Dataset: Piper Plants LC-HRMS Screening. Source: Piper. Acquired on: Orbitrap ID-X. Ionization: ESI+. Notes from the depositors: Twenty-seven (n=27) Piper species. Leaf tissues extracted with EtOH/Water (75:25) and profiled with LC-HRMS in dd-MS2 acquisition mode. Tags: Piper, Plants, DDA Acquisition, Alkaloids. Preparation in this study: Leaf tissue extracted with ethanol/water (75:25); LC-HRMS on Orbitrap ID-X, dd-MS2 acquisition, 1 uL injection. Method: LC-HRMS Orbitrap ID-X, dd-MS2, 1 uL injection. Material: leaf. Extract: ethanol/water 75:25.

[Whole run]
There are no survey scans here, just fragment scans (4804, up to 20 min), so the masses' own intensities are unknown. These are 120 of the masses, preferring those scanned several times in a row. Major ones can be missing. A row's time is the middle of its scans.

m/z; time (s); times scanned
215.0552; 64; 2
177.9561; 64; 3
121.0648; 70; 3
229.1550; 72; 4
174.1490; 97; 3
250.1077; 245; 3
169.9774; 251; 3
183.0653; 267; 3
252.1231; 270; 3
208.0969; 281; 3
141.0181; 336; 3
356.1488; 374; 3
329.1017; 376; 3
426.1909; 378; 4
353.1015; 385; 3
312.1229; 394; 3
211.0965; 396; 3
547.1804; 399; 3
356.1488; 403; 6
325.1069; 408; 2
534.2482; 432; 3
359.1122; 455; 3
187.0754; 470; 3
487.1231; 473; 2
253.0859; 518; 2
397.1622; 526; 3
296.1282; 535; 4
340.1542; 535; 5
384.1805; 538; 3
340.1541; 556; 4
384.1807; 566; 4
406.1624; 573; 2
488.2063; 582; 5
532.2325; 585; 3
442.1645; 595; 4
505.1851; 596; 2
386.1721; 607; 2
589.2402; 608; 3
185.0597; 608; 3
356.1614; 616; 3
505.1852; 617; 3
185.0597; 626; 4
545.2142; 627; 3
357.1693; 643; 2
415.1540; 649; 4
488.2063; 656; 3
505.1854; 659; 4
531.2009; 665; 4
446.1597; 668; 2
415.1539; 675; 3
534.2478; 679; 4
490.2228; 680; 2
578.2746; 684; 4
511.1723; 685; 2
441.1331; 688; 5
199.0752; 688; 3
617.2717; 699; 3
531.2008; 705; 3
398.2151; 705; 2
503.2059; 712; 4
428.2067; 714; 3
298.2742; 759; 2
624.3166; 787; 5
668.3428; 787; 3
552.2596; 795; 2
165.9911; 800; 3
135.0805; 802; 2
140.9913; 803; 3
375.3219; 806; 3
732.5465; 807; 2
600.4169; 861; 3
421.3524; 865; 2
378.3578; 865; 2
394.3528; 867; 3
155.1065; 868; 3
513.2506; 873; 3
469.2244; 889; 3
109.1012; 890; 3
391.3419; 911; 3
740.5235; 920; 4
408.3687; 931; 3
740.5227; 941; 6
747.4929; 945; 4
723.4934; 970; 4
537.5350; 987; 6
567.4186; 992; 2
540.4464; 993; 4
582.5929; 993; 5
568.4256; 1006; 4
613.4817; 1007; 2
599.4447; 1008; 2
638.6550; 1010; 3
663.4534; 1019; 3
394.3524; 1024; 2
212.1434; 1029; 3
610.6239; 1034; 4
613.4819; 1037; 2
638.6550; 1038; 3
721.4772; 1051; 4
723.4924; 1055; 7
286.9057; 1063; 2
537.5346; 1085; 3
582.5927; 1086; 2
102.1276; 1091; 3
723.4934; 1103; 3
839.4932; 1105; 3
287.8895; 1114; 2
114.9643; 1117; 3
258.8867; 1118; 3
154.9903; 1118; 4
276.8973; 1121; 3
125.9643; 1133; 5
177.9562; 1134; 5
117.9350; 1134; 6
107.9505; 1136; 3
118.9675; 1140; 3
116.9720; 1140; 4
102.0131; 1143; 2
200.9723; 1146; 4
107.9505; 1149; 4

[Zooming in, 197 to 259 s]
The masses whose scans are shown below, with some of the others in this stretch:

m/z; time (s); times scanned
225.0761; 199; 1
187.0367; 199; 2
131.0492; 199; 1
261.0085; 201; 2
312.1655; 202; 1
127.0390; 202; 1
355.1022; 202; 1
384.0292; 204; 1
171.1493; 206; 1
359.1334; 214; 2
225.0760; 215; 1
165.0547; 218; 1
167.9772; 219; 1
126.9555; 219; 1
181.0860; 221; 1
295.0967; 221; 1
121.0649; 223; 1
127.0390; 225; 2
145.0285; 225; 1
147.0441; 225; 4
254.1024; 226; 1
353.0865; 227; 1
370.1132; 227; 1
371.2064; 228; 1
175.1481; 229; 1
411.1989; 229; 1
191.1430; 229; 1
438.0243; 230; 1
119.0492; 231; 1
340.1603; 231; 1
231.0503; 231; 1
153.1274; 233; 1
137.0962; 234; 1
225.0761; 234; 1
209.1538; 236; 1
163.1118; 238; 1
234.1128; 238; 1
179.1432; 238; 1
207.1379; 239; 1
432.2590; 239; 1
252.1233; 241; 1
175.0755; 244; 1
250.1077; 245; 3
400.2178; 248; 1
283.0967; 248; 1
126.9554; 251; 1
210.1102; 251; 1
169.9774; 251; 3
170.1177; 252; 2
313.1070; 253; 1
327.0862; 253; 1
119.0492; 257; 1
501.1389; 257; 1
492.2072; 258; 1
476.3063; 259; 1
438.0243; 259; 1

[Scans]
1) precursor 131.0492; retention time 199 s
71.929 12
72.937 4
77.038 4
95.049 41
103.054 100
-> Composition C9H7O+; not identified further.
Peak formulas, by exact mass:
  77.038 C6H5+ (loss of C3H2O)
  103.054 C8H7+ (loss of CO)

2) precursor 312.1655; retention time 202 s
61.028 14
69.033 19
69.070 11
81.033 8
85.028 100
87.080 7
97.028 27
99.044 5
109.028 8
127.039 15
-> Likely formula C12H22O8 ([M+NH4]+, ion C12H26NO8+).
Peak formulas, by exact mass:
  61.028 C2H5O2+
  69.033 C4H5O+
  69.070 C5H9+
  81.033 C5H5O+
  85.028 C4H5O2+
  87.080 C5H11O+
  97.028 C5H5O2+
  99.044 C5H7O2+
  109.028 C6H5O2+
  127.039 C6H7O3+

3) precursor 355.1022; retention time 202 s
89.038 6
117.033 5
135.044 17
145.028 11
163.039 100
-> C16H18O9, seen as [M+H]+. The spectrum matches Chlorogenic Acid, O=C(C=Cc1ccc(O)c(O)c1)OC1CC(O)(C(=O)O)CC(O)C1O (MSI level 2). Ambiguous: Cryptochlorogenic acid (O=C(C=Cc1ccc(O)c(O)c1)OC1C(O)CC(O)(C(=O)O)CC1O) fits too. Class: Organic oxygen compounds / Organooxygen compounds.
Peak formulas, by exact mass:
  89.038 C7H5+
  117.033 C8H5O+
  135.044 C8H7O2+
  145.028 C9H5O2+
  163.039 C9H7O3+

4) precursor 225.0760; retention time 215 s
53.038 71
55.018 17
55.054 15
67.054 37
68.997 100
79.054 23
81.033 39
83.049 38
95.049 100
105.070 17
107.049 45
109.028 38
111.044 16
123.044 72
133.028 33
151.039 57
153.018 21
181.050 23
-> Likely formula C11H12O5 ([M+H]+, ion C11H13O5+).
Peak formulas, by exact mass:
  53.038 C4H5+
  55.018 C3H3O+
  55.054 C4H7+
  67.054 C5H7+
  68.997 C3HO2+
  79.054 C6H7+
  81.033 C5H5O+
  83.049 C5H7O+
  95.049 C6H7O+
  105.070 C8H9+
  107.049 C7H7O+
  109.028 C6H5O2+
  111.044 C6H7O2+
  123.044 C7H7O2+
  133.028 C8H5O2+ (loss of C3H8O3)
  151.039 C8H7O3+ (loss of C3H6O2)
  153.018 C7H5O4+ (loss of C4H8O)
  181.050 C9H9O4+ (loss of C2H4O)

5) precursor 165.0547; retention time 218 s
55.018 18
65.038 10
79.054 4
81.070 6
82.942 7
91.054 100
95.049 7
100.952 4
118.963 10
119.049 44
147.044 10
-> Composition C9H9O3+; not identified further. Class: Cinnamic acids and derivatives.
Peak formulas, by exact mass:
  55.018 C3H3O+
  65.038 C5H5+
  79.054 C6H7+ (loss of C3H2O3)
  81.070 C6H9+ (loss of C3O3)
  91.054 C7H7+ (loss of C2H2O3)
  95.049 C6H7O+ (loss of C3H2O2)
  119.049 C8H7O+ (loss of CH2O2)
  147.044 C9H7O2+ (loss of H2O)

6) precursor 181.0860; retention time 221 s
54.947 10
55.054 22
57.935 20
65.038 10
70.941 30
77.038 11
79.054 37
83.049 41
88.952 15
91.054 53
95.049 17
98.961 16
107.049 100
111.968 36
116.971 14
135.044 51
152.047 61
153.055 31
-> Likely formula C10H12O3 ([M+H]+, ion C10H13O3+).
Peak formulas, by exact mass:
  55.054 C4H7+
  65.038 C5H5+
  77.038 C6H5+
  79.054 C6H7+
  83.049 C5H7O+ (loss of C5H6O2)
  91.054 C7H7+ (loss of C3H6O3)
  95.049 C6H7O+ (loss of C4H6O2)
  107.049 C7H7O+ (loss of C3H6O2)
  135.044 C8H7O2+ (loss of C2H6O)
  152.047 C8H8O3+•
  153.055 C8H9O3+ (loss of C2H4)

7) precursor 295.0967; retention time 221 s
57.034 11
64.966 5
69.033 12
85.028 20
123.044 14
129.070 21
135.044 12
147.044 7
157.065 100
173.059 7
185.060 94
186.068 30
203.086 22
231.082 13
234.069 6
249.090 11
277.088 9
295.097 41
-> Likely formula C18H14O4 ([M+H]+, ion C18H15O4+).
Peak formulas, by exact mass:
  57.034 C3H5O+
  69.033 C4H5O+
  85.028 C4H5O2+
  123.044 C7H7O2+
  129.070 C10H9+
  135.044 C8H7O2+
  147.044 C9H7O2+
  157.065 C11H9O+
  173.059 C11H9O2+
  185.060 C12H9O2+
  186.068 C12H10O2+•
  203.086 C16H11+ (loss of C2H4O4)
  249.090 C17H13O2+ (loss of CH2O2)
  295.097 C18H15O4+ (precursor)
Chance of each structure for C18H14O4 [M+H]+:
  6% Oc1ccc(C=Cc2cc(O)c3c(O)cccc3c2)cc1O (in silico)
  4% Oc1ccc(C=Cc2cc(O)c(O)c3ccccc23)cc1O (in silico)
  90% not listed

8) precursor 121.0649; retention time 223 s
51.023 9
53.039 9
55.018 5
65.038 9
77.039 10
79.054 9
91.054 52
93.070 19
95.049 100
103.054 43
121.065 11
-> Composition C8H9O+; not identified further.
Peak formulas, by exact mass:
  51.023 C4H3+ (loss of C4H6O)
  53.039 C4H5+ (loss of C4H4O)
  55.018 C3H3O+ (loss of C5H6)
  65.038 C5H5+ (loss of C3H4O)
  77.039 C6H5+ (loss of C2H4O)
  79.054 C6H7+ (loss of C2H2O)
  91.054 C7H7+ (loss of CH2O)
  93.070 C7H9+ (loss of CO)
  95.049 C6H7O+ (loss of C2H2)
  103.054 C8H7+ (loss of H2O)
  121.065 C8H9O+ (precursor)

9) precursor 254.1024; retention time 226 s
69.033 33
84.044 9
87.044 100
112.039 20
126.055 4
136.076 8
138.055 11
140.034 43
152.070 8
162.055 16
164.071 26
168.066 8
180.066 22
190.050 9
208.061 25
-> Composition C12H16NO5+; not identified further.
Peak formulas, by exact mass:
  69.033 C4H5O+
  84.044 C4H6NO+
  87.044 C4H7O2+
  112.039 C5H6NO2+
  126.055 C6H8NO2+
  136.076 C8H10NO+
  138.055 C7H8NO2+
  140.034 C6H6NO3+
  152.070 C8H10NO2+
  162.055 C9H8NO2+ (loss of C3H8O3)
  164.071 C9H10NO2+ (loss of C3H6O3)
  168.066 C8H10NO3+ (loss of C4H6O2)
  180.066 C9H10NO3+ (loss of C3H6O2)
  190.050 C10H8NO3+
  208.061 C10H10NO4+ (loss of C2H6O)

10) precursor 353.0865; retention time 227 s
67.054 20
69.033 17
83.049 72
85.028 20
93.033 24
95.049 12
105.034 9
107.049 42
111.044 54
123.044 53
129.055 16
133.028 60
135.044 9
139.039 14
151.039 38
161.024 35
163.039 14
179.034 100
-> Likely formula C16H16O9 ([M+H]+, ion C16H17O9+).
Peak formulas, by exact mass:
  67.054 C5H7+
  69.033 C4H5O+
  83.049 C5H7O+
  85.028 C4H5O2+
  93.033 C6H5O+
  95.049 C6H7O+
  105.034 C7H5O+
  107.049 C7H7O+
  111.044 C6H7O2+
  123.044 C7H7O2+
  129.055 C6H9O3+
  133.028 C8H5O2+
  135.044 C8H7O2+
  139.039 C7H7O3+
  151.039 C8H7O3+
  161.024 C9H5O3+
  163.039 C9H7O3+
  179.034 C9H7O4+
Chance of each structure for C16H16O9 [M+H]+:
  15% Chlorogenoquinone (Not validated), O=C(C=CC1=CC(=O)C(=O)C=C1)OC1CC(O)(C(=O)O)CC(O)C1O
  85% not listed

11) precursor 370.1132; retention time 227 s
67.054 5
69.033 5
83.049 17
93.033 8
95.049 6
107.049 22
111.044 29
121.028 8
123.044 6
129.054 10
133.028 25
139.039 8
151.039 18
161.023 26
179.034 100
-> Appears at about the same time as scan 10, and together they fit one molecule, C16H16O9, as [M+H]+ there and [M+NH4]+ here. The ion is then C16H20NO9+.
Peak formulas, by exact mass:
  67.054 C5H7+
  69.033 C4H5O+
  83.049 C5H7O+
  93.033 C6H5O+
  95.049 C6H7O+
  107.049 C7H7O+
  111.044 C6H7O2+
  121.028 C7H5O2+
  123.044 C7H7O2+
  129.054 C6H9O3+
  133.028 C8H5O2+
  139.039 C7H7O3+
  151.039 C8H7O3+
  161.023 C9H5O3+
  179.034 C9H7O4+

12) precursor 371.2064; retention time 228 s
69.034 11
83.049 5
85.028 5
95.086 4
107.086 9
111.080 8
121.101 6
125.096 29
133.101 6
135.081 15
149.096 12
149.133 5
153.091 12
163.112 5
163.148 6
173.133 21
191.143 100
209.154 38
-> Likely formula C19H30O7 ([M+H]+, ion C19H31O7+).
Peak formulas, by exact mass:
  69.034 C4H5O+
  83.049 C5H7O+
  85.028 C4H5O2+
  95.086 C7H11+
  107.086 C8H11+
  111.080 C7H11O+
  121.101 C9H13+
  125.096 C8H13O+
  133.101 C10H13+
  135.081 C9H11O+
  149.096 C10H13O+
  149.133 C11H17+
  153.091 C9H13O2+
  163.112 C11H15O+
  163.148 C12H19+
  173.133 C13H17+
  191.143 C13H19O+
  209.154 C13H21O2+

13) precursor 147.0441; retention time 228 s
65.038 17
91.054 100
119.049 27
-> Composition C9H7O2+; not identified further.
Peak formulas, by exact mass:
  65.038 C5H5+ (loss of C4H2O2)
  91.054 C7H7+ (loss of C2O2)
  119.049 C8H7O+ (loss of CO)

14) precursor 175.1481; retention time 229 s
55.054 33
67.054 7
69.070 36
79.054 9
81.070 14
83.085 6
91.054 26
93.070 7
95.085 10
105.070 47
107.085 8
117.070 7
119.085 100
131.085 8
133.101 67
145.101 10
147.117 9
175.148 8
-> Composition C13H19+; not identified further.
Peak formulas, by exact mass:
  55.054 C4H7+
  67.054 C5H7+
  69.070 C5H9+
  79.054 C6H7+ (loss of C7H12)
  81.070 C6H9+ (loss of C7H10)
  83.085 C6H11+ (loss of C7H8)
  91.054 C7H7+ (loss of C6H12)
  93.070 C7H9+ (loss of C6H10)
  95.085 C7H11+ (loss of C6H8)
  105.070 C8H9+ (loss of C5H10)
  107.085 C8H11+ (loss of C5H8)
  117.070 C9H9+ (loss of C4H10)
  119.085 C9H11+ (loss of C4H8)
  131.085 C10H11+ (loss of C3H8)
  133.101 C10H13+ (loss of C3H6)
  145.101 C11H13+ (loss of C2H6)
  147.117 C11H15+ (loss of C2H4)
  175.148 C13H19+ (precursor)
Chance of each structure for C13H20O [M+H-H2O]+:
  12% 2,5,5-trimethyl-1,3,6,7-tetrahydronaphthalen-2-ol, CC1(O)CC=C2C(=CCCC2(C)C)C1
  3% CC1=CC2=CC(O)CC(C)(C)C2CC1 (in silico)
  85% not listed

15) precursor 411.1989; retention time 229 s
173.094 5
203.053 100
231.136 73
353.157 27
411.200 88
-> Likely formula C19H32O8 ([M+Na]+, ion C19H32NaO8+).
Peak formulas, by exact mass:
  173.094 C10H14NaO+
  203.053 C6H12NaO6+
  231.136 C13H20NaO2+
  353.157 C16H26NaO7+ (loss of C3H6O)
  411.200 C19H32NaO8+ (precursor)
Chance of each structure for C19H32O8 [M+Na]+:
  6% CC(=O)CC(O)C1=C(C)CC(OC2OC(CO)C(O)C(O)C2O)CC1(C)C (in silico)
  3% CC(=O)CCC1=C(C)C(OC2OC(CO)C(O)C(O)C2O)C(O)CC1(C)C
  3% Rehmaionoside C, CC(=O)C=CC1(O)C(C)(C)CCCC1(C)OC1OC(CO)C(O)C(O)C1O
  88% not listed

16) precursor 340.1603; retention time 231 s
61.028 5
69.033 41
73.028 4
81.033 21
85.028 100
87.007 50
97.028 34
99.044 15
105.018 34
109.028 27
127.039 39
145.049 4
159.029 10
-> Likely formula C13H22O9 ([M+NH4]+, ion C13H26NO9+).
Peak formulas, by exact mass:
  61.028 C2H5O2+
  69.033 C4H5O+
  73.028 C3H5O2+
  81.033 C5H5O+
  85.028 C4H5O2+
  87.007 C3H3O3+
  97.028 C5H5O2+
  99.044 C5H7O2+
  105.018 C3H5O4+
  109.028 C6H5O2+
  127.039 C6H7O3+
  145.049 C6H9O4+
  159.029 C6H7O5+
Chance of each structure for C13H22O9 [M+NH4]+:
  11% CCCCOC1OC(COC(=O)CC(=O)O)C(O)C(O)C1O (in silico)
  3% CC(C)COC1OC(COC(=O)CC(=O)O)C(O)C(O)C1O (in silico)
  86% not listed

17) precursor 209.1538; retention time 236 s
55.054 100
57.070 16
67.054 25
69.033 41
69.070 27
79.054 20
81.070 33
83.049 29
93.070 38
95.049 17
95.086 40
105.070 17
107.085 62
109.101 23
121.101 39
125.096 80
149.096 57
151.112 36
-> Composition C13H21O2+; not identified further.
Peak formulas, by exact mass:
  55.054 C4H7+
  57.070 C4H9+
  67.054 C5H7+
  69.033 C4H5O+
  69.070 C5H9+
  79.054 C6H7+
  81.070 C6H9+
  83.049 C5H7O+
  93.070 C7H9+
  95.049 C6H7O+
  95.086 C7H11+
  105.070 C8H9+
  107.085 C8H11+
  109.101 C8H13+
  121.101 C9H13+ (loss of C4H8O2)
  125.096 C8H13O+ (loss of C5H8O)
  149.096 C10H13O+ (loss of C3H8O)
  151.112 C10H15O+ (loss of C3H6O)
Chance of each structure for C13H20O2 [M+H]+:
  19% CC(=O)C=CC12OC1(C)CCCC2(C)C
  3% Theaspirone, CC1=CC(=O)CC(C)(C)C12CCC(C)O2
  78% not listed

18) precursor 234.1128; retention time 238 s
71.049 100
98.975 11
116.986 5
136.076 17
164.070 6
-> Ion formula probably C13H16NO3+.
Peak formulas, by exact mass:
  71.049 C4H7O+
  136.076 C8H10NO+ (loss of C5H6O2)
  164.070 C9H10NO2+ (loss of C4H6O)
Chance of each structure for C13H15NO3 [M+H]+:
  17% N-(4-acetylphenyl)oxolane-2-carboxamide, CC(=O)c1ccc(NC(=O)C2CCCO2)cc1
  83% not listed

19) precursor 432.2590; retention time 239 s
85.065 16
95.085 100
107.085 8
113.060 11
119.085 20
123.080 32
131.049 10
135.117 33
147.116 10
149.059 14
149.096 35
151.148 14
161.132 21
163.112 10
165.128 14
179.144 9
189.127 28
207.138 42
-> Likely formula C21H34O8 ([M+NH4]+, ion C21H38NO8+).
Peak formulas, by exact mass:
  85.065 C5H9O+
  95.085 C7H11+
  107.085 C8H11+
  113.060 C6H9O2+
  119.085 C9H11+
  123.080 C8H11O+
  131.049 C9H7O+
  135.117 C10H15+
  147.116 C11H15+
  149.059 C9H9O2+
  149.096 C10H13O+
  151.148 C11H19+
  161.132 C12H17+
  163.112 C11H15O+
  165.128 C11H17O+
  179.144 C12H19O+
  189.127 C13H17O+
  207.138 C13H19O2+

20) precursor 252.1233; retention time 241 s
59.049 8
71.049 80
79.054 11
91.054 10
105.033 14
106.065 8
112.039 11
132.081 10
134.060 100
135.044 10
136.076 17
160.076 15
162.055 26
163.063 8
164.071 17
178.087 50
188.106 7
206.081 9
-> Likely formula C13H17NO4 ([M+H]+, ion C13H18NO4+).
Peak formulas, by exact mass:
  59.049 C3H7O+
  71.049 C4H7O+
  79.054 C6H7+
  91.054 C7H7+
  105.033 C7H5O+
  106.065 C7H8N+
  112.039 C5H6NO2+
  132.081 C9H10N+
  134.060 C8H8NO+
  135.044 C8H7O2+
  136.076 C8H10NO+
  160.076 C10H10NO+ (loss of C3H8O3)
  162.055 C9H8NO2+ (loss of C4H10O2)
  164.071 C9H10NO2+ (loss of C4H8O2)
  178.087 C10H12NO2+ (loss of C3H6O2)
  188.106 C12H14NO+ (loss of CH2O2 + H2O)
  206.081 C11H12NO3+ (loss of C2H6O)

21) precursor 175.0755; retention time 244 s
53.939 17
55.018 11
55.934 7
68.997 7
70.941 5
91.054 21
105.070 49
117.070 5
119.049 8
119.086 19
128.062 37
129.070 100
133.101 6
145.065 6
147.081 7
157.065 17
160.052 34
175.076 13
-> Composition C11H11O2+; not identified further.
Peak formulas, by exact mass:
  55.018 C3H3O+
  68.997 C3HO2+
  91.054 C7H7+ (loss of C4H4O2)
  105.070 C8H9+ (loss of C3H2O2)
  117.070 C9H9+ (loss of C2H2O2)
  119.049 C8H7O+ (loss of C3H4O)
  119.086 C9H11+ (loss of C2O2)
  128.062 C10H8+•
  129.070 C10H9+ (loss of CH2O2)
  145.065 C10H9O+ (loss of CH2O)
  147.081 C10H11O+ (loss of CO)
  157.065 C11H9O+ (loss of H2O)
  160.052 C10H8O2+•
  175.076 C11H11O2+ (precursor)

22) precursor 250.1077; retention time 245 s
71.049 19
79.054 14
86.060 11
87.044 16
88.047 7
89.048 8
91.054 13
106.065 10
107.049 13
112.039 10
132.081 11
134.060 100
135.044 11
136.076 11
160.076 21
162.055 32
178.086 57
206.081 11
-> Composition C13H16NO4+; not identified further.
Peak formulas, by exact mass:
  71.049 C4H7O+
  79.054 C6H7+
  86.060 C4H8NO+
  87.044 C4H7O2+
  91.054 C7H7+
  106.065 C7H8N+
  107.049 C7H7O+
  112.039 C5H6NO2+
  132.081 C9H10N+
  134.060 C8H8NO+
  135.044 C8H7O2+
  136.076 C8H10NO+
  160.076 C10H10NO+ (loss of C3H6O3)
  162.055 C9H8NO2+ (loss of C4H8O2)
  178.086 C10H12NO2+ (loss of C3H4O2)
  206.081 C11H12NO3+ (loss of C2H4O)

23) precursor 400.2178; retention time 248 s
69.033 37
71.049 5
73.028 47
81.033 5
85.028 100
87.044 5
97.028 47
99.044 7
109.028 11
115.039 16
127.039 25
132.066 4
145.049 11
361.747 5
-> Likely formula C16H30O10 ([M+NH4]+, ion C16H34NO10+). Class: Fatty Acyls.
Peak formulas, by exact mass:
  69.033 C4H5O+
  71.049 C4H7O+
  73.028 C3H5O2+
  81.033 C5H5O+
  85.028 C4H5O2+
  87.044 C4H7O2+
  97.028 C5H5O2+
  99.044 C5H7O2+
  109.028 C6H5O2+
  115.039 C5H7O3+
  127.039 C6H7O3+
  145.049 C6H9O4+
Chance of each structure for C16H30O10 [M+NH4]+:
  10% CC(C)CCOC1OC(COC2OCC(O)C(O)C2O)C(O)C(O)C1O
  8% CCCCCOC1OC(COC2OCC(O)C(O)C2O)C(O)C(O)C1O (in silico)
  82% not listed

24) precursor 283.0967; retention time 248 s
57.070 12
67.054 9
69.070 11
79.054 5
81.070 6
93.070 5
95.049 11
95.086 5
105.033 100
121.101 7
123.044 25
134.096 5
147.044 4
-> Composition C17H15O4+; not identified further.
Peak formulas, by exact mass:
  67.054 C5H7+
  69.070 C5H9+
  79.054 C6H7+
  81.070 C6H9+
  93.070 C7H9+
  95.049 C6H7O+
  105.033 C7H5O+
  123.044 C7H7O2+
  147.044 C9H7O2+

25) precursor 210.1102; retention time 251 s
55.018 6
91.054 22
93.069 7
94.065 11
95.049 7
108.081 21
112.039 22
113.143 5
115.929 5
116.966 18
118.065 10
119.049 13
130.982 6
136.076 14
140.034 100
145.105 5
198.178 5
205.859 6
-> Fragments with one fitting formula: 55.018 C3H3O+. No formula scored well. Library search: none.

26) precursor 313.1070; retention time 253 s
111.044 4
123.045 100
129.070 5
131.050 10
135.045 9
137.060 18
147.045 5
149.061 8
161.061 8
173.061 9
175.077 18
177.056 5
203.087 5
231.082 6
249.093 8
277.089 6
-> Ion formula probably C18H17O5+. The call may need more than this one scan.
Peak formulas, by exact mass:
  111.044 C6H7O2+
  123.045 C7H7O2+
  129.070 C10H9+
  135.045 C8H7O2+
  147.045 C9H7O2+

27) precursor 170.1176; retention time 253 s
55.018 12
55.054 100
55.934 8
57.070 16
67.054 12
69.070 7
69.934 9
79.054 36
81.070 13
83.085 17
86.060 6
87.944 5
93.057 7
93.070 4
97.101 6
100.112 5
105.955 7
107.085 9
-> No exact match. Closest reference: Azelaic acid, O=C(O)CCCCCCCC(=O)O ([M+H-H2O]+ 171.1016), shifted by -0.9840 (+HN -O). Ion formula C9H16NO2+. Treat the relationship as a lead only.
Peak formulas, by exact mass:
  55.018 C3H3O+
  55.054 C4H7+
  67.054 C5H7+
  69.070 C5H9+
  79.054 C6H7+ (loss of C3H9NO2)
  81.070 C6H9+ (loss of C3H7NO2)
  83.085 C6H11+ (loss of C3H5NO2)
  86.060 C4H8NO+ (loss of C5H8O)
  93.070 C7H9+ (loss of C2H7NO2)
  97.101 C7H13+ (loss of C2H3NO2)
  100.112 C6H14N+ (loss of C3H2O2)
  107.085 C8H11+ (loss of CH5NO2)

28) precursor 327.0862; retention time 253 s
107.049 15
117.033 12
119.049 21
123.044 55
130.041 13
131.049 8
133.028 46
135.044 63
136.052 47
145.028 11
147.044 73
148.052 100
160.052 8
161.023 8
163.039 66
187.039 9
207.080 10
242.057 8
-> Likely formula C18H14O6 ([M+H]+, ion C18H15O6+).
Peak formulas, by exact mass:
  107.049 C7H7O+
  117.033 C8H5O+
  119.049 C8H7O+
  123.044 C7H7O2+
  130.041 C9H6O+•
  131.049 C9H7O+
  133.028 C8H5O2+
  135.044 C8H7O2+
  136.052 C8H8O2+•
  145.028 C9H5O2+
  147.044 C9H7O2+
  148.052 C9H8O2+•
  161.023 C9H5O3+
  163.039 C9H7O3+
  187.039 C11H7O3+
  207.080 C15H11O+

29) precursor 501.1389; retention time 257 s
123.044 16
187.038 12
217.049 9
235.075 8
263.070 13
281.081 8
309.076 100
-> Composition C25H25O11+; not identified further.
Peak formulas, by exact mass:
  123.044 C7H7O2+
  187.038 C11H7O3+
  217.049 C12H9O4+
  235.075 C16H11O2+
  263.070 C17H11O3+
  281.081 C17H13O4+
  309.076 C18H13O5+

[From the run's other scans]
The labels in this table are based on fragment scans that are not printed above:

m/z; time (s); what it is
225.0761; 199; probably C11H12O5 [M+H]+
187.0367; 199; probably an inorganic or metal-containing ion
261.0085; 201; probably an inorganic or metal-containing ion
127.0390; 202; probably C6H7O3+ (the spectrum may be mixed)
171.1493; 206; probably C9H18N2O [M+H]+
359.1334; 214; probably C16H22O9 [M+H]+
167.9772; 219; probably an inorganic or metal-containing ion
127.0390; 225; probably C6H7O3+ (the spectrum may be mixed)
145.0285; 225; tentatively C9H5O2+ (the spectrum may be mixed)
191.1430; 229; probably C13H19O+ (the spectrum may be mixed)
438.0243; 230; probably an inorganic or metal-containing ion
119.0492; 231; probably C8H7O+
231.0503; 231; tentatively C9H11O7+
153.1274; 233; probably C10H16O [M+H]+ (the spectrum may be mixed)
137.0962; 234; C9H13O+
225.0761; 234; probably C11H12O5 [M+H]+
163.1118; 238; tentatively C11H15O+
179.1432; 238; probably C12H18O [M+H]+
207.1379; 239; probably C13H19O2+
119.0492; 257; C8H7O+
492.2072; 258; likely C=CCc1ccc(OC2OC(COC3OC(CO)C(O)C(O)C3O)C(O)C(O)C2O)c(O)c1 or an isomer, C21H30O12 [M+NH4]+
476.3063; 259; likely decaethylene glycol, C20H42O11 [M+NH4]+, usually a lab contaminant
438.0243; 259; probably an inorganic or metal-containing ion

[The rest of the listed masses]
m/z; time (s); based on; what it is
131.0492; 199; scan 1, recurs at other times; C9H7O+ (perhaps background, or a peak's tail)
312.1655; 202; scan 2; probably C12H22O8 [M+NH4]+
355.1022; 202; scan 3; putatively Chlorogenic Acid or an isomer, C16H18O9 [M+H]+
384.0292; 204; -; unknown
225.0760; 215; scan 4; probably C11H12O5 [M+H]+
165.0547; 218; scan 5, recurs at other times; C9H9O3+ (perhaps background, or a peak's tail)
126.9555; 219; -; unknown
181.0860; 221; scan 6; probably C10H12O3 [M+H]+
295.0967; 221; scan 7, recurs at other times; probably C18H14O4 [M+H]+ (perhaps background, or a peak's tail)
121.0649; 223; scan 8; C8H9O+
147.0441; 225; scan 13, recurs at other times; C9H7O2+ (perhaps background, or a peak's tail)
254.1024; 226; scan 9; C12H16NO5+
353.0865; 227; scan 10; probably C16H16O9 [M+H]+
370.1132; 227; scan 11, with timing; probably [M+NH4]+ of the molecule that gives 353.0865 (C16H16O9)
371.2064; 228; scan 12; probably C19H30O7 [M+H]+
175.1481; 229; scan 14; C13H19+
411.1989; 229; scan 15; probably C19H32O8 [M+Na]+
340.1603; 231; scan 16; probably C13H22O9 [M+NH4]+
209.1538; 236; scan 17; C13H21O2+
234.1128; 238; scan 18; tentatively C13H16NO3+
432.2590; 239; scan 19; probably C21H34O8 [M+NH4]+
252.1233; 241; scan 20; probably C13H17NO4 [M+H]+
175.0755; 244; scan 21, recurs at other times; C11H11O2+ (perhaps background, or a peak's tail)
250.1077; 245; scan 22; C13H16NO4+
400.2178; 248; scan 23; probably C16H30O10 [M+NH4]+
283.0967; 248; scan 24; C17H15O4+
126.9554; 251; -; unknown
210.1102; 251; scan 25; unknown
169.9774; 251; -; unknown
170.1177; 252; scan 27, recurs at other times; C9H16NO2+ (perhaps background, or a peak's tail)
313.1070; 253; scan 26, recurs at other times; tentatively C18H17O5+ (perhaps background, or a peak's tail)
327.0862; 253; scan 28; probably C18H14O6 [M+H]+
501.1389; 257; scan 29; C25H25O11+

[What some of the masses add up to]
- At 227 s, 2 masses probably come from one molecule, C16H16O9: 353.0865 [M+H]+ and 370.1132 [M+NH4]+.